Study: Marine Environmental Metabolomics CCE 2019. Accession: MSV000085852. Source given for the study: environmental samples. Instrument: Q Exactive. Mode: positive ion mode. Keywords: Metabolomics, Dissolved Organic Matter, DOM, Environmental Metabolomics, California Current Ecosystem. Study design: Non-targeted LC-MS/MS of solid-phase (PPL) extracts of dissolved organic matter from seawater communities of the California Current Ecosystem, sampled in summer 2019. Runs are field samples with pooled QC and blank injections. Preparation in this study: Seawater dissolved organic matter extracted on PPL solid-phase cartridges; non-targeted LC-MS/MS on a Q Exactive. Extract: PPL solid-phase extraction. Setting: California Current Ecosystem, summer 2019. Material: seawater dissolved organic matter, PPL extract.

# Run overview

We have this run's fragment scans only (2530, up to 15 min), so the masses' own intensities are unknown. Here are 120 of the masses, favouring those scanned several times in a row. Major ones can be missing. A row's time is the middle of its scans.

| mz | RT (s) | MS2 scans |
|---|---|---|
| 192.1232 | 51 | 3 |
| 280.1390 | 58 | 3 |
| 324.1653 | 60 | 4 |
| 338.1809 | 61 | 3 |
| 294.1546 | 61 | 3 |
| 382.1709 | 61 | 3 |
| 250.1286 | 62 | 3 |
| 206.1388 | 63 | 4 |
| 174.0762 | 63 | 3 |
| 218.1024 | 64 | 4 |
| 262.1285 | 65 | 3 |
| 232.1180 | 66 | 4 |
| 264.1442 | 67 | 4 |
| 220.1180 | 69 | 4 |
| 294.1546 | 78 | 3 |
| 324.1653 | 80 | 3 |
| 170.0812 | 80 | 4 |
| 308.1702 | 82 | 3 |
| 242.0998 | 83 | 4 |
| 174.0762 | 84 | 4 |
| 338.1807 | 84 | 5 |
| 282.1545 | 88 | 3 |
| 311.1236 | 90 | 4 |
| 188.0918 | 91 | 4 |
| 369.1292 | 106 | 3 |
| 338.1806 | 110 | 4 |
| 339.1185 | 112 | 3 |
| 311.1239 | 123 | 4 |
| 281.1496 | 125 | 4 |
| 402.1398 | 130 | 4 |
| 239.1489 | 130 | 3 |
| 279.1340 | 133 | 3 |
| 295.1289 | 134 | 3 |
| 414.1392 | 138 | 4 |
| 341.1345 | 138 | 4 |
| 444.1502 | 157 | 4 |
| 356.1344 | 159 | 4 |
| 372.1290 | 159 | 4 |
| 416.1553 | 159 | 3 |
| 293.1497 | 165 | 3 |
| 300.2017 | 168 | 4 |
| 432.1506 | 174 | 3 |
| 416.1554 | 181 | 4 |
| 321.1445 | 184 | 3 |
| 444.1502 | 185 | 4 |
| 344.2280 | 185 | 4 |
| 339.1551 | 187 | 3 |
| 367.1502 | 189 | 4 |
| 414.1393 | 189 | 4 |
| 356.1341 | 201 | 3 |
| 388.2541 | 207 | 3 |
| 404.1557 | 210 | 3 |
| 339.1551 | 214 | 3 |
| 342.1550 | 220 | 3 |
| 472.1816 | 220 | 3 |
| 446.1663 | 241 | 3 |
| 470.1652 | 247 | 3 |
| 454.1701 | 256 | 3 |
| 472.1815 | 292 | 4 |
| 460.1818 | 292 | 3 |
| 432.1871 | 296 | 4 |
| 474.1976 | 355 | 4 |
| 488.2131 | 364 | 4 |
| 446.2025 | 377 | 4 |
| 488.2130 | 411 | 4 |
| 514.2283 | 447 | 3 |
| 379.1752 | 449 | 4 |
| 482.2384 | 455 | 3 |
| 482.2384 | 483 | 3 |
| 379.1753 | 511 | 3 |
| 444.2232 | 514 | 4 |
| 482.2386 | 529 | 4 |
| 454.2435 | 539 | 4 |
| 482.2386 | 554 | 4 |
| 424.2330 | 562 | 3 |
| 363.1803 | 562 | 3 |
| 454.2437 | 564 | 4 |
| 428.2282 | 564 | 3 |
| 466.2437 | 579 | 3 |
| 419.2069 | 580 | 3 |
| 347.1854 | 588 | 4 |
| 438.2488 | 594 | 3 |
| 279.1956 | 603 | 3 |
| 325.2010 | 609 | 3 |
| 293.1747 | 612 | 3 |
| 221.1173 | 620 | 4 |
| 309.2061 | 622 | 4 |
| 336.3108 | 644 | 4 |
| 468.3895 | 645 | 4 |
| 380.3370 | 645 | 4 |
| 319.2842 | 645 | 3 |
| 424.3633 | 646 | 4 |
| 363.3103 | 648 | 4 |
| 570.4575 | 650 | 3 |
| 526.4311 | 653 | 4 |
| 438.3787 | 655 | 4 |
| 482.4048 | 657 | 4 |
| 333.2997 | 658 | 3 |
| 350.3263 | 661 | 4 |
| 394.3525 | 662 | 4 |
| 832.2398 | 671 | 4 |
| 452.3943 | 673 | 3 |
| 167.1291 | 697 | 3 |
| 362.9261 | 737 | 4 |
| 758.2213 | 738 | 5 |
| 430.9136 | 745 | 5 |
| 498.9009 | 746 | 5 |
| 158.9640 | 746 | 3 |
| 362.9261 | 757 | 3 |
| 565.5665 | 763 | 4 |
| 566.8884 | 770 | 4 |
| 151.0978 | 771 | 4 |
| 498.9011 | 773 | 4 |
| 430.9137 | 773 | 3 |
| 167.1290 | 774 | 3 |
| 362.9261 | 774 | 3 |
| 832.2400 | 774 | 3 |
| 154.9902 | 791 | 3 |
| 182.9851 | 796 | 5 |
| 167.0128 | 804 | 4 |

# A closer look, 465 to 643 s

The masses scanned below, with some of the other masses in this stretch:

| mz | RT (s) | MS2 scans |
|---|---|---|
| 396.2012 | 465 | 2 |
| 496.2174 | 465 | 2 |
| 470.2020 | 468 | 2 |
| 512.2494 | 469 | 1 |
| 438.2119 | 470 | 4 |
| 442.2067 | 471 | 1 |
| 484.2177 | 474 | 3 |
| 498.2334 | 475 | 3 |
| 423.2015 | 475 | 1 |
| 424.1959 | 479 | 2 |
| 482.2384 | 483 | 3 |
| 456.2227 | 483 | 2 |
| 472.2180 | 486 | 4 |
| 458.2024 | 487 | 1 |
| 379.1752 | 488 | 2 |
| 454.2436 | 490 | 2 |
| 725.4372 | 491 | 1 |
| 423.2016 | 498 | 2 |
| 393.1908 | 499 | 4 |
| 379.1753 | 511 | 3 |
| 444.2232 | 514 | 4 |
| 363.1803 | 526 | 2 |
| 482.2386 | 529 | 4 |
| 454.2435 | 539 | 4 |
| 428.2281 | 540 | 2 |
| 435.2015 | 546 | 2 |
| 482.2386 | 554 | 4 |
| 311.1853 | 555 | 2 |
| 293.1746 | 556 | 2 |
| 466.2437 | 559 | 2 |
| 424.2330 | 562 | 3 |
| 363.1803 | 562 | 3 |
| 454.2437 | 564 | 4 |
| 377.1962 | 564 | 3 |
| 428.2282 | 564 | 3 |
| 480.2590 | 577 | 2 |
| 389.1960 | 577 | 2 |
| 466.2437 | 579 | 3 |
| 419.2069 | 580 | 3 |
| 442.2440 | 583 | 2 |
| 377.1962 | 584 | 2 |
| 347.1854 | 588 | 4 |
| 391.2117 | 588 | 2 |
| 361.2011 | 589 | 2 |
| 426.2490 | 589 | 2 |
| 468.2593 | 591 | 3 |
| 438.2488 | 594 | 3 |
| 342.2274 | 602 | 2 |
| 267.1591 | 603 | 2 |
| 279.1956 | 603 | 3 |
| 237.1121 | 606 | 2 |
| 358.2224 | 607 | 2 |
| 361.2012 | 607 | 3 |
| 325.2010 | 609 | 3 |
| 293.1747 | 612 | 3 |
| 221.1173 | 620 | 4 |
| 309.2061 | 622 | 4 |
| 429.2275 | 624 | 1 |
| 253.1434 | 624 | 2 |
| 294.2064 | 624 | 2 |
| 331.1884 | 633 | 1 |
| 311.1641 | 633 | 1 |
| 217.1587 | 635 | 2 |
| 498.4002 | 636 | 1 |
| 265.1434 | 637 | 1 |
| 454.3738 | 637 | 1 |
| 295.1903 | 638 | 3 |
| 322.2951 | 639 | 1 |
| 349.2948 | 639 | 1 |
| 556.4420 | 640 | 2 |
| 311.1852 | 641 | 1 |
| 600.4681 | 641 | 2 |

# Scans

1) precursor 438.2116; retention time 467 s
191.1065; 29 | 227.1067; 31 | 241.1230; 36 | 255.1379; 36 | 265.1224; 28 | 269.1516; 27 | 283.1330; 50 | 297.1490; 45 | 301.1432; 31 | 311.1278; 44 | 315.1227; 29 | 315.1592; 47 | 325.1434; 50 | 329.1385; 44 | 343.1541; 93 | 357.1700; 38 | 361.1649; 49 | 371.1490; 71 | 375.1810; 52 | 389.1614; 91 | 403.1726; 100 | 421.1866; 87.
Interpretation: Ion C22H32NO8+, likely [M+NH4]+ of C22H28O8; structure open. (p = 0.97).
Peak assignments: m/z 191.1065 C12H15O2+; m/z 227.1067 C15H15O2+; m/z 241.1230 C16H17O2+; m/z 255.1379 C17H19O2+; m/z 297.1490 C19H21O3+; m/z 311.1278 C19H19O4+; m/z 315.1592 C19H23O4+; m/z 325.1434 C20H21O4+; m/z 329.1385 C19H21O5+; m/z 343.1541 C20H23O5+; m/z 357.1700 C21H25O5+; m/z 361.1649 C20H25O6+ loss of C2H7NO2; m/z 371.1490 C21H23O6+; m/z 375.1810 C21H27O6+ loss of CH5NO2; m/z 389.1614 C21H25O7+; m/z 421.1866 C22H29O8+ loss of NH3

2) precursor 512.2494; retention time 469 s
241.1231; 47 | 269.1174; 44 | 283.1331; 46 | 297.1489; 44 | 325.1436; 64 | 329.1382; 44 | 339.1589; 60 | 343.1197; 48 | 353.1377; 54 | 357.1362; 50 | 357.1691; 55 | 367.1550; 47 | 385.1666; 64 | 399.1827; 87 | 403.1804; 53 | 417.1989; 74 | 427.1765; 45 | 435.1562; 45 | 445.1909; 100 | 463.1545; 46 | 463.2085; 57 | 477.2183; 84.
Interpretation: Tentative composition C25H38NO10+. A better scan would help confirm this.

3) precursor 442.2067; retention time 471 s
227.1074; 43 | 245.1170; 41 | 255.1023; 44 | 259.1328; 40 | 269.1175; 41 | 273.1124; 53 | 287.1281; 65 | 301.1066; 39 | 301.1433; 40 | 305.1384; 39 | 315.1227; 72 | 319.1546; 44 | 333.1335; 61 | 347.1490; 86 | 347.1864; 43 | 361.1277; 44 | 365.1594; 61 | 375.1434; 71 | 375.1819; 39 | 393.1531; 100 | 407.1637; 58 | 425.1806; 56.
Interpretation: Ion C21H32NO9+, likely [M+NH4]+ of C21H28O9; structure open. (p = 0.98).
Peak assignments: m/z 227.1074 C15H15O2+; m/z 259.1328 C16H19O3+; m/z 305.1384 C17H21O5+; m/z 315.1227 C18H19O5+; m/z 319.1546 C18H23O5+; m/z 333.1335 C18H21O6+; m/z 347.1490 C19H23O6+; m/z 347.1864 C20H27O5+ loss of CH5NO4; m/z 365.1594 C19H25O7+ loss of C2H7NO2; m/z 425.1806 C21H29O9+ loss of NH3

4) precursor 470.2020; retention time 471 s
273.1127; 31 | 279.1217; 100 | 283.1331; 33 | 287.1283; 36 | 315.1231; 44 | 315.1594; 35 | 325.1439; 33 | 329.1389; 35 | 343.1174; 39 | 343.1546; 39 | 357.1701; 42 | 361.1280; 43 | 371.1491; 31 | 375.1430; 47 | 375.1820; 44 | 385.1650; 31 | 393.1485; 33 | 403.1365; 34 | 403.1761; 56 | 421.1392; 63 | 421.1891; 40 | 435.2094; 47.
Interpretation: Ion formula C22H32NO10+; adduct and structure open.

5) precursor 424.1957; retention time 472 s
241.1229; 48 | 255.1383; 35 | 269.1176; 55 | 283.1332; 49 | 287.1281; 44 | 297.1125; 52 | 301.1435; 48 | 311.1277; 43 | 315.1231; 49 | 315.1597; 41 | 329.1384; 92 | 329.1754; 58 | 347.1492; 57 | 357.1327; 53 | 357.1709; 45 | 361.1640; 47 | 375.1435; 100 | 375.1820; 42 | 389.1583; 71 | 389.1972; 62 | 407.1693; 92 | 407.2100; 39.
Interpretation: Ion C21H30NO8+, likely [M+NH4]+ of C21H26O8; structure open.

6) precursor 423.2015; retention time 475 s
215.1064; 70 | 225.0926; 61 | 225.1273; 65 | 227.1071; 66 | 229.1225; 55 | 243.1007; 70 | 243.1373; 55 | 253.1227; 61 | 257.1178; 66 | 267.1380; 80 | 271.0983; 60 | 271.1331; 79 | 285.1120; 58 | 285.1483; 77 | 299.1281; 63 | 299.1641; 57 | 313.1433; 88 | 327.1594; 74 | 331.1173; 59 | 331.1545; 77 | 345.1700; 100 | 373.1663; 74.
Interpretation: Ion C22H31O8+, likely [M+H]+ of C22H30O8; structure open. (p = 0.88).
Peak assignments: m/z 225.0926 C15H13O2+; m/z 225.1273 C16H17O+; m/z 227.1071 C15H15O2+; m/z 229.1225 C15H17O2+; m/z 257.1178 C16H17O3+; m/z 271.1331 C17H19O3+; m/z 313.1433 C19H21O4+; m/z 327.1594 C20H23O4+; m/z 331.1545 C19H23O5+ loss of C3H8O3; m/z 345.1700 C20H25O5+ loss of C2H6O3; m/z 373.1663 C21H25O6+

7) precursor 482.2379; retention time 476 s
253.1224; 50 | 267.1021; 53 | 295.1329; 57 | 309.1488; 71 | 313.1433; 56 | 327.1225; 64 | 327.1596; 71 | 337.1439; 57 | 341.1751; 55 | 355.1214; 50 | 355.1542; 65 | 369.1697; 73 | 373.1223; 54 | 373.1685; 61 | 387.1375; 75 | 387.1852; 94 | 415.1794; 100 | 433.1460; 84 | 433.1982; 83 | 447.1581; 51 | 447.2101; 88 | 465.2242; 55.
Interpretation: Ion C24H36NO9+, likely [M+NH4]+ of C24H32O9; structure open. Much of the strong signal is not assigned to this ion.

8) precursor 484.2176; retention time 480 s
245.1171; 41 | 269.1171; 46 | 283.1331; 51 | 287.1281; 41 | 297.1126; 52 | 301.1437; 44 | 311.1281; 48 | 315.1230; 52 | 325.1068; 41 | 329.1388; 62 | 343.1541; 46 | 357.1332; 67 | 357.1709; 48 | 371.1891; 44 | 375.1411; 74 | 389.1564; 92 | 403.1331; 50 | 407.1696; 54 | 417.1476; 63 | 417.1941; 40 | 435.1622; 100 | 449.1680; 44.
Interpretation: Ion C23H34NO10+, likely [M+NH4]+ of C23H30O10; structure open.

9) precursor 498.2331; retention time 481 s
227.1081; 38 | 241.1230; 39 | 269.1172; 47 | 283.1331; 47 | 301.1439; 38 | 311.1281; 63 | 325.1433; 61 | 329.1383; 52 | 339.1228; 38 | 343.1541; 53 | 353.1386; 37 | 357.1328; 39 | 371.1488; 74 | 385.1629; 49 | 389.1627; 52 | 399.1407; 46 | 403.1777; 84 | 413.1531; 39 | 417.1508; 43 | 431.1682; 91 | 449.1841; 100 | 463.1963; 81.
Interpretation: Ion C24H36NO10+, likely [M+NH4]+ of C24H32O10; structure open.

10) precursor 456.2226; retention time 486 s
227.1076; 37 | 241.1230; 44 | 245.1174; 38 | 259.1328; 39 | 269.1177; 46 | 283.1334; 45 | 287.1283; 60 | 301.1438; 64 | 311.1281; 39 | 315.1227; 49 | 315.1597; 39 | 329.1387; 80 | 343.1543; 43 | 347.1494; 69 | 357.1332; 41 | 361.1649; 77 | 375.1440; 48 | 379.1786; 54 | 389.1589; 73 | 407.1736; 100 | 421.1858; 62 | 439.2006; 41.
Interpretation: Ion C22H34NO9+, likely [M+NH4]+ of C22H30O9; structure open.

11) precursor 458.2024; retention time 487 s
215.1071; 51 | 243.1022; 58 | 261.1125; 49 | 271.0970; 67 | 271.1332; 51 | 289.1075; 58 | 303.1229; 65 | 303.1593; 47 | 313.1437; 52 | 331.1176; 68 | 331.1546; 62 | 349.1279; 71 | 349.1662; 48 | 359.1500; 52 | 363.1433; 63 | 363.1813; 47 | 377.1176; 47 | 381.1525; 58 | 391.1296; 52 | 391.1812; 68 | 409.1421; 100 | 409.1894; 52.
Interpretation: Ion C21H32NO10+, likely [M+NH4]+ of C21H28O10; structure open.

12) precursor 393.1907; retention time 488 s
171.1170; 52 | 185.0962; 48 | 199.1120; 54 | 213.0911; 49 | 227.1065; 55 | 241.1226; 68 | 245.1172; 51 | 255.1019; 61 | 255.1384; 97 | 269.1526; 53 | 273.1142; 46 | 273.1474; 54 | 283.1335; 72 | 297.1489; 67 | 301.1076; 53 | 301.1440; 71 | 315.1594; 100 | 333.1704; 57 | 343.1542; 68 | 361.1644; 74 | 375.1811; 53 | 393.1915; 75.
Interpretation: Ion C21H29O7+, likely [M+H]+ of C21H28O7; structure open. (p = 0.88).
Peak assignments: m/z 171.1170 C13H15+; m/z 185.0962 C13H13O+; m/z 199.1120 C14H15O+; m/z 213.0911 C14H13O2+; m/z 241.1226 C16H17O2+; m/z 245.1172 C15H17O3+; m/z 255.1384 C17H19O2+; m/z 273.1142 C16H17O4+; m/z 283.1335 C18H19O3+; m/z 297.1489 C19H21O3+; m/z 301.1440 C18H21O4+ loss of C3H8O3; m/z 315.1594 C19H23O4+ loss of C2H6O3; m/z 333.1704 C19H25O5+ loss of C2H4O2; m/z 343.1542 C20H23O5+; m/z 375.1811 C21H27O6+ loss of H2O; m/z 393.1915 precursor

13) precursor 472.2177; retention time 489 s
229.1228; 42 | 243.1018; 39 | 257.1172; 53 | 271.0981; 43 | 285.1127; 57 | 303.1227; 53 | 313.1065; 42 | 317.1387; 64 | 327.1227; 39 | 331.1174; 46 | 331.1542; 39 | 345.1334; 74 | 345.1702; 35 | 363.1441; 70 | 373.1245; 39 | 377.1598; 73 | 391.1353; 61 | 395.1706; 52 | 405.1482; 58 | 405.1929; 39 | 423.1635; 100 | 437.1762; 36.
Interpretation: Ion C22H34NO10+, likely [M+NH4]+ of C22H30O10; structure open. (p = 0.98).
Peak assignments: m/z 229.1228 C15H17O2+; m/z 243.1018 C15H15O3+; m/z 257.1172 C16H17O3+; m/z 327.1227 C19H19O5+; m/z 331.1542 C19H23O5+; m/z 345.1334 C19H21O6+; m/z 345.1702 C20H25O5+; m/z 363.1441 C19H23O7+; m/z 377.1598 C20H25O7+; m/z 395.1706 C20H27O8+ loss of C2H7NO2

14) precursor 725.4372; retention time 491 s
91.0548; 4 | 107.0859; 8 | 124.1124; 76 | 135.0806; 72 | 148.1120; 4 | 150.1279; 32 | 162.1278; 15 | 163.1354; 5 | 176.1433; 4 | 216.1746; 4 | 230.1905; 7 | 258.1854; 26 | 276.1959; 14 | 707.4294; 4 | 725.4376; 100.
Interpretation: Tentative formulas, best first: C41H61N2O9+ 0.62. The first would be C41H60N2O9 as [M+H]+. Assuming C41H61N2O9+: fragments: 707.4294 C41H59N2O8+, 276.1959 C17H26NO2+, 258.1854 C17H24NO+, 230.1905 C16H24N+, 216.1746 C15H22N+, 176.1433 C12H18N+, 162.1278 C11H16N+, 150.1279 C10H16N+, 148.1120 C10H14N+, 135.0806 C9H11O+, 124.1124 C8H14N+, 107.0859 C8H11+, 91.0548 C7H7+.

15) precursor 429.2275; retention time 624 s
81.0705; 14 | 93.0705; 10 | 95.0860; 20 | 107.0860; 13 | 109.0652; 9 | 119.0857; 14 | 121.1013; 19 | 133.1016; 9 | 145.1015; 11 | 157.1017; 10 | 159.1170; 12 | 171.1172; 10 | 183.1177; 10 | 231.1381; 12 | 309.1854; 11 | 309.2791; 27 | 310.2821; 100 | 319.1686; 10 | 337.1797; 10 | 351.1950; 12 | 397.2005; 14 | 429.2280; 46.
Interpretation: Tentative composition C25H33O6+.

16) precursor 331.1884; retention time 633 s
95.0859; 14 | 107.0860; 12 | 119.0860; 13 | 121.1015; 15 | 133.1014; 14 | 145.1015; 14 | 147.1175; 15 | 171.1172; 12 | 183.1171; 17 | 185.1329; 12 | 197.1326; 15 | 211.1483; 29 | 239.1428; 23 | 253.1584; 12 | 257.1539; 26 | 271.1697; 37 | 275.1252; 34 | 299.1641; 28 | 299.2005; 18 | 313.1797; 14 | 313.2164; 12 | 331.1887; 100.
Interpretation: Tentative composition C18H28NaO4+. A better scan would help confirm this. (p = 0.74).
Peak assignments: m/z 95.0859 C7H11+; m/z 107.0860 C8H11+; m/z 119.0860 C9H11+; m/z 121.1015 C9H13+; m/z 133.1014 C10H13+; m/z 145.1015 C11H13+; m/z 147.1175 C11H15+; m/z 171.1172 C13H15+; m/z 185.1329 C14H17+; m/z 197.1326 C15H17+; m/z 211.1483 C16H19+; m/z 257.1539 C17H21O2+; m/z 271.1697 C18H23O2+; m/z 299.1641 C17H24NaO3+ loss of CH4O; m/z 313.1797 C18H26NaO3+ loss of H2O; m/z 331.1887 precursor

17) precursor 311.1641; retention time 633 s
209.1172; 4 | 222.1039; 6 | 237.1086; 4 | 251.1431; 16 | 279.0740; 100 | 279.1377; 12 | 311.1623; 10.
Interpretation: Tentative composition C20H23O3+.

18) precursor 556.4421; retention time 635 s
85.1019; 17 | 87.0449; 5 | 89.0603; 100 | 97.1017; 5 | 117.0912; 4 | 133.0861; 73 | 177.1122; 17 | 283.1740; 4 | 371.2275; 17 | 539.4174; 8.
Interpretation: [M+NH4]+ of C28H58O9; a weak lead is Octaethylene glycol monododecyl ether, CCCCCCCCCCCCOCCOCCOCCOCCOCCOCCOCCOCCO or something close to it. (p = 0.53). Likely class: Organooxygen compounds.
Peak assignments: m/z 85.1019 C6H13+; m/z 87.0449 C4H7O2+; m/z 89.0603 C4H9O2+; m/z 97.1017 C7H13+; m/z 117.0912 C6H13O2+; m/z 133.0861 C6H13O3+; m/z 177.1122 C8H17O4+; m/z 371.2275 C16H35O9+; m/z 539.4174 C28H59O9+ loss of NH3
Chance of each structure for C28H58O9 [M+NH4]+: Octaethylene glycol monododecyl ether, CCCCCCCCCCCCOCCOCCOCCOCCOCCOCCOCCOCCO, p=0.34; other, p=0.66

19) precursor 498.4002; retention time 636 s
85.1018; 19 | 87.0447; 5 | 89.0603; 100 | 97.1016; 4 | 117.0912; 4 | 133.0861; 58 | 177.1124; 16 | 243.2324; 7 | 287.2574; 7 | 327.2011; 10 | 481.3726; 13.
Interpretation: [M+NH4]+ of C25H52O8; a weak lead is CCCCCCCCCCCOCCOCCOCCOCCOCCOCCOCCO or something close to it. (p = 0.55). Likely class: Organooxygen compounds.
Peak assignments: m/z 85.1018 C6H13+; m/z 87.0447 C4H7O2+; m/z 89.0603 C4H9O2+; m/z 97.1016 C7H13+; m/z 117.0912 C6H13O2+; m/z 133.0861 C6H13O3+; m/z 177.1124 C8H17O4+; m/z 243.2324 C15H31O2+

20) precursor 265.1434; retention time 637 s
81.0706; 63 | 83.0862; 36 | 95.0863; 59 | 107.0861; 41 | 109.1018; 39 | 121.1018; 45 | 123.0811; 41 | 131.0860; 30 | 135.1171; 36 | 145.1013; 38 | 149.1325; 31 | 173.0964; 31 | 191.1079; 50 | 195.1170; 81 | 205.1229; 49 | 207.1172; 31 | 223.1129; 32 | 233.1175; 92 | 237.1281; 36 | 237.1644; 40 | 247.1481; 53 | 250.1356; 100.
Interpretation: Ion formula C15H21O4+; adduct and structure open. (p = 0.99).
Peak assignments: m/z 81.0706 C6H9+; m/z 83.0862 C6H11+; m/z 95.0863 C7H11+; m/z 107.0861 C8H11+; m/z 109.1018 C8H13+; m/z 121.1018 C9H13+; m/z 123.0811 C8H11O+; m/z 131.0860 C10H11+; m/z 135.1171 C10H15+; m/z 145.1013 C11H13+; m/z 149.1325 C11H17+; m/z 173.0964 C12H13O+ loss of C3H8O3; m/z 191.1079 C12H15O2+ loss of C3H6O2; m/z 205.1229 C13H17O2+ loss of C2H4O2; m/z 233.1175 C14H17O3+ loss of CH4O

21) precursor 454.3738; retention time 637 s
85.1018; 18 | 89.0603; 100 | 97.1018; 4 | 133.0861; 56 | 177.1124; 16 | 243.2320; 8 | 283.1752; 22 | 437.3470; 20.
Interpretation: [M+NH4]+ of C23H48O7; a weak lead is CCCCCCCCCCCOCCOCCOCCOCCOCCOCCO or something close to it. (p = 0.66). Likely class: Organooxygen compounds.
Peak assignments: m/z 85.1018 C6H13+; m/z 89.0603 C4H9O2+; m/z 97.1018 C7H13+; m/z 133.0861 C6H13O3+; m/z 177.1124 C8H17O4+; m/z 243.2320 C15H31O2+; m/z 283.1752 C12H27O7+

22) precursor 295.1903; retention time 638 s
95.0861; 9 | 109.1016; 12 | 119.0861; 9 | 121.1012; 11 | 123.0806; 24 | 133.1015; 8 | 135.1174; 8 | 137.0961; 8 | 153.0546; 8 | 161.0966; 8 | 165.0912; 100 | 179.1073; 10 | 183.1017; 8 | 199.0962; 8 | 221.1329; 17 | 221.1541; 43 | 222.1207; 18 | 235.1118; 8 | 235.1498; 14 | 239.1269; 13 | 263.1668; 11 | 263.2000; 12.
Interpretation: Ion C17H27O4+, likely [M+H]+ of C17H26O4; structure open. (p = 0.86).
Peak assignments: m/z 95.0861 C7H11+; m/z 109.1016 C8H13+; m/z 119.0861 C9H11+; m/z 121.1012 C9H13+; m/z 123.0806 C8H11O+; m/z 133.1015 C10H13+; m/z 135.1174 C10H15+; m/z 137.0961 C9H13O+; m/z 153.0546 C8H9O3+; m/z 161.0966 C11H13O+; m/z 165.0912 C10H13O2+; m/z 179.1073 C11H15O2+; m/z 183.1017 C10H15O3+; m/z 221.1541 C14H21O2+ loss of C3H6O2

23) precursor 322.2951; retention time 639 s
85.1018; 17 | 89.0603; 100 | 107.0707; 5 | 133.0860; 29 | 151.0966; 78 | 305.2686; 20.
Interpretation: [M+NH4]+ of C17H36O4; a weak lead is 2-[2-(2-undecoxyethoxy)ethoxy]ethanol, CCCCCCCCCCCOCCOCCOCCO or something close to it. (p = 0.69).
Peak assignments: m/z 85.1018 C6H13+; m/z 107.0707 C4H11O3+; m/z 151.0966 C6H15O4+; m/z 305.2686 C17H37O4+ loss of NH3

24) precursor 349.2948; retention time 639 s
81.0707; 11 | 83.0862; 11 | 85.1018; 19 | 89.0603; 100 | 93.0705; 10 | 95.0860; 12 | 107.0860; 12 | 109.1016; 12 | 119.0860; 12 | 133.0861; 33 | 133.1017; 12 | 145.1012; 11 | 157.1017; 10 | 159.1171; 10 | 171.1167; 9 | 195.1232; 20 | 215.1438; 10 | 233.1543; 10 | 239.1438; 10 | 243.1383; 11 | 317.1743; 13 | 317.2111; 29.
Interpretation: Tentative composition C19H41O5+. (p = 0.54).
Peak assignments: m/z 81.0707 C6H9+; m/z 83.0862 C6H11+; m/z 85.1018 C6H13+; m/z 93.0705 C7H9+; m/z 95.0860 C7H11+; m/z 107.0860 C8H11+; m/z 109.1016 C8H13+; m/z 119.0860 C9H11+; m/z 133.1017 C10H13+; m/z 145.1012 C11H13+; m/z 159.1171 C12H15+; m/z 195.1232 C8H19O5+
Chance of each structure for C19H40O5 [M+H]+: 2-[2-[2-[2-(4-methyldecoxy)ethoxy]ethoxy]ethoxy]ethanol, CCCCCCC(C)CCCOCCOCCOCCOCCO, p=0.06; 2-[2-[2-(2-undecoxyethoxy)ethoxy]ethoxy]ethanol, CCCCCCCCCCCOCCOCCOCCOCCO, p=0.05; 2-[2-[2-[2-(2-methyldecoxy)ethoxy]ethoxy]ethoxy]ethanol, CCCCCCCCC(C)COCCOCCOCCOCCO, p=0.04; 2-[2-[2-[2-(3-methyldecoxy)ethoxy]ethoxy]ethoxy]ethanol, CCCCCCCC(C)CCOCCOCCOCCOCCO, p=0.04; 2-[2-[2-[2-(7-methyldecoxy)ethoxy]ethoxy]ethoxy]ethanol, CCCC(C)CCCCCCOCCOCCOCCOCCO, p=0.04; other, p=0.77

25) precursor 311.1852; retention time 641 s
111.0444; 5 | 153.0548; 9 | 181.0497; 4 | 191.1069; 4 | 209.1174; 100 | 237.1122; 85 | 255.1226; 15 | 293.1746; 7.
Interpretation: Ion C17H27O5+, likely [M+H]+ of C17H26O5; structure open. (p = 0.83).
Peak assignments: m/z 111.0444 C6H7O2+; m/z 153.0548 C8H9O3+; m/z 181.0497 C9H9O4+; m/z 191.1069 C12H15O2+; m/z 209.1174 C12H17O3+; m/z 237.1122 C13H17O4+ loss of C4H10O

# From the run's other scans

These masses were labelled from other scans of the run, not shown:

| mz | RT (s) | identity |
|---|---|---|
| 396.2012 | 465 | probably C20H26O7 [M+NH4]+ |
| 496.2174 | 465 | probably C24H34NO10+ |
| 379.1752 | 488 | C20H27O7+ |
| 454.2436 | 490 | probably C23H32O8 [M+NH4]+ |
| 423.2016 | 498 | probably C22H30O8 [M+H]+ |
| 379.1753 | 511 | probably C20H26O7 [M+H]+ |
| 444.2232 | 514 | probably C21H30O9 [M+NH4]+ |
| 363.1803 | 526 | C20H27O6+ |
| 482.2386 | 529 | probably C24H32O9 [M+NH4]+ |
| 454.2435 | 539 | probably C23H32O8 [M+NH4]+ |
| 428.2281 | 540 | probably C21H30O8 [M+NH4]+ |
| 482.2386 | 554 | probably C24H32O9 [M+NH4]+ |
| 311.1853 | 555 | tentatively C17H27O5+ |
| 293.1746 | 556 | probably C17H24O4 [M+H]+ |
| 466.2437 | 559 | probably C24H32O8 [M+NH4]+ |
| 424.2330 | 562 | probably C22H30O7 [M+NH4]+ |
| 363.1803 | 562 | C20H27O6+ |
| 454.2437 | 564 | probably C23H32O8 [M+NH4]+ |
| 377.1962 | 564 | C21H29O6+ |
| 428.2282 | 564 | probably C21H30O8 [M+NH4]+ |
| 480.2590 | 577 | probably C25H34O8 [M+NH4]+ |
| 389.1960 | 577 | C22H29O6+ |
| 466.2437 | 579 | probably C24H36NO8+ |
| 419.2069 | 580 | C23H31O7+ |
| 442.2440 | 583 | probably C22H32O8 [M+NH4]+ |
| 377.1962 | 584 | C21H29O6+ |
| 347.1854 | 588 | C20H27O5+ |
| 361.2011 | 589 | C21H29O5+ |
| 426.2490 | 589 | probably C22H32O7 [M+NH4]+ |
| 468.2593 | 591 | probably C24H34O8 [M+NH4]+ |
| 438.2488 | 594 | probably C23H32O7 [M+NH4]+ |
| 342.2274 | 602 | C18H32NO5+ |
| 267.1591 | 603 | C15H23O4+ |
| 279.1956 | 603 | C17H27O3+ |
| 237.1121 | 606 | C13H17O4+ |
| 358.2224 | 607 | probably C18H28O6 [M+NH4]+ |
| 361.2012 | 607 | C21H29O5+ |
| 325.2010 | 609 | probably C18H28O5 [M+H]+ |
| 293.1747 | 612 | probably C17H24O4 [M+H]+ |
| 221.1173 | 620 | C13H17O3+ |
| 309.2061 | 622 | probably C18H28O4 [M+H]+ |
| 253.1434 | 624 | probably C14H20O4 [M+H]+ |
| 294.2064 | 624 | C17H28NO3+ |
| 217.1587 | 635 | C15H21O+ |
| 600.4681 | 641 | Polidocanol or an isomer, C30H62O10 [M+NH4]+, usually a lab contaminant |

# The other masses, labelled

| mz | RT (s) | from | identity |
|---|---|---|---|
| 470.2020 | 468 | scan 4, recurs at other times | probably C22H32NO10+ (perhaps background, or a peak's tail) |
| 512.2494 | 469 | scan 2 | tentatively C25H38NO10+ |
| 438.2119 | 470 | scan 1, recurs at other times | probably C22H28O8 [M+NH4]+ (perhaps background, or a peak's tail) |
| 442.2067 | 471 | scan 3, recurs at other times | probably C21H28O9 [M+NH4]+ (perhaps background, or a peak's tail) |
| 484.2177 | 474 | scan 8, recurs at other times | probably C23H30O10 [M+NH4]+ (perhaps background, or a peak's tail) |
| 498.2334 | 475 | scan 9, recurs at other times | probably C24H32O10 [M+NH4]+ (perhaps background, or a peak's tail) |
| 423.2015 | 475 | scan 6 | probably C22H30O8 [M+H]+ |
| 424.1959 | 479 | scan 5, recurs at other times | probably C21H26O8 [M+NH4]+ (perhaps background, or a peak's tail) |
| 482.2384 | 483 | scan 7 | probably C24H32O9 [M+NH4]+ (the spectrum may be mixed) |
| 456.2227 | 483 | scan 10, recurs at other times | probably C22H30O9 [M+NH4]+ (perhaps background, or a peak's tail) |
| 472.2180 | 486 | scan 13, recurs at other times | probably C22H30O10 [M+NH4]+ (perhaps background, or a peak's tail) |
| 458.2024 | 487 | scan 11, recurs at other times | probably C21H28O10 [M+NH4]+ (perhaps background, or a peak's tail) |
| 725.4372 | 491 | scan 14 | no label |
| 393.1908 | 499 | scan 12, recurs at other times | probably C21H28O7 [M+H]+ (perhaps background, or a peak's tail) |
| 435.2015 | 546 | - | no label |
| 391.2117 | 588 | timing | probably [M+H-H2O]+ of the molecule that gives 426.2490 (C22H32O7) |
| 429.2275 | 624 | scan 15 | tentatively C25H33O6+ |
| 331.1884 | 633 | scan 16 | tentatively C18H28NaO4+ |
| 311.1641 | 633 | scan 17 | tentatively C20H23O3+ |
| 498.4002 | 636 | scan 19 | tentatively CCCCCCCCCCCOCCOCCOCCOCCOCCOCCOCCO or an isomer, C25H52O8 [M+NH4]+, usually a lab contaminant |
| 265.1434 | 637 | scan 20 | C15H21O4+ |
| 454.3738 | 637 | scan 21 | tentatively CCCCCCCCCCCOCCOCCOCCOCCOCCOCCO or an isomer, C23H48O7 [M+NH4]+, usually a lab contaminant |
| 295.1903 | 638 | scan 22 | probably C17H26O4 [M+H]+ |
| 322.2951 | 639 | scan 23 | tentatively 2-[2-(2-undecoxyethoxy)ethoxy]ethanol or an isomer, C17H36O4 [M+NH4]+, usually a lab contaminant |
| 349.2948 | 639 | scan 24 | tentatively C19H41O5+ |
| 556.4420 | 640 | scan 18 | tentatively Octaethylene glycol monododecyl ether or an isomer, C28H58O9 [M+NH4]+, usually a lab contaminant |
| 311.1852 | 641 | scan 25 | probably C17H26O5 [M+H]+ |

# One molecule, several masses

- At 589 s, 2 masses probably come from one molecule, C22H32O7: 426.2490 [M+NH4]+ and 391.2117 [M+H-H2O]+.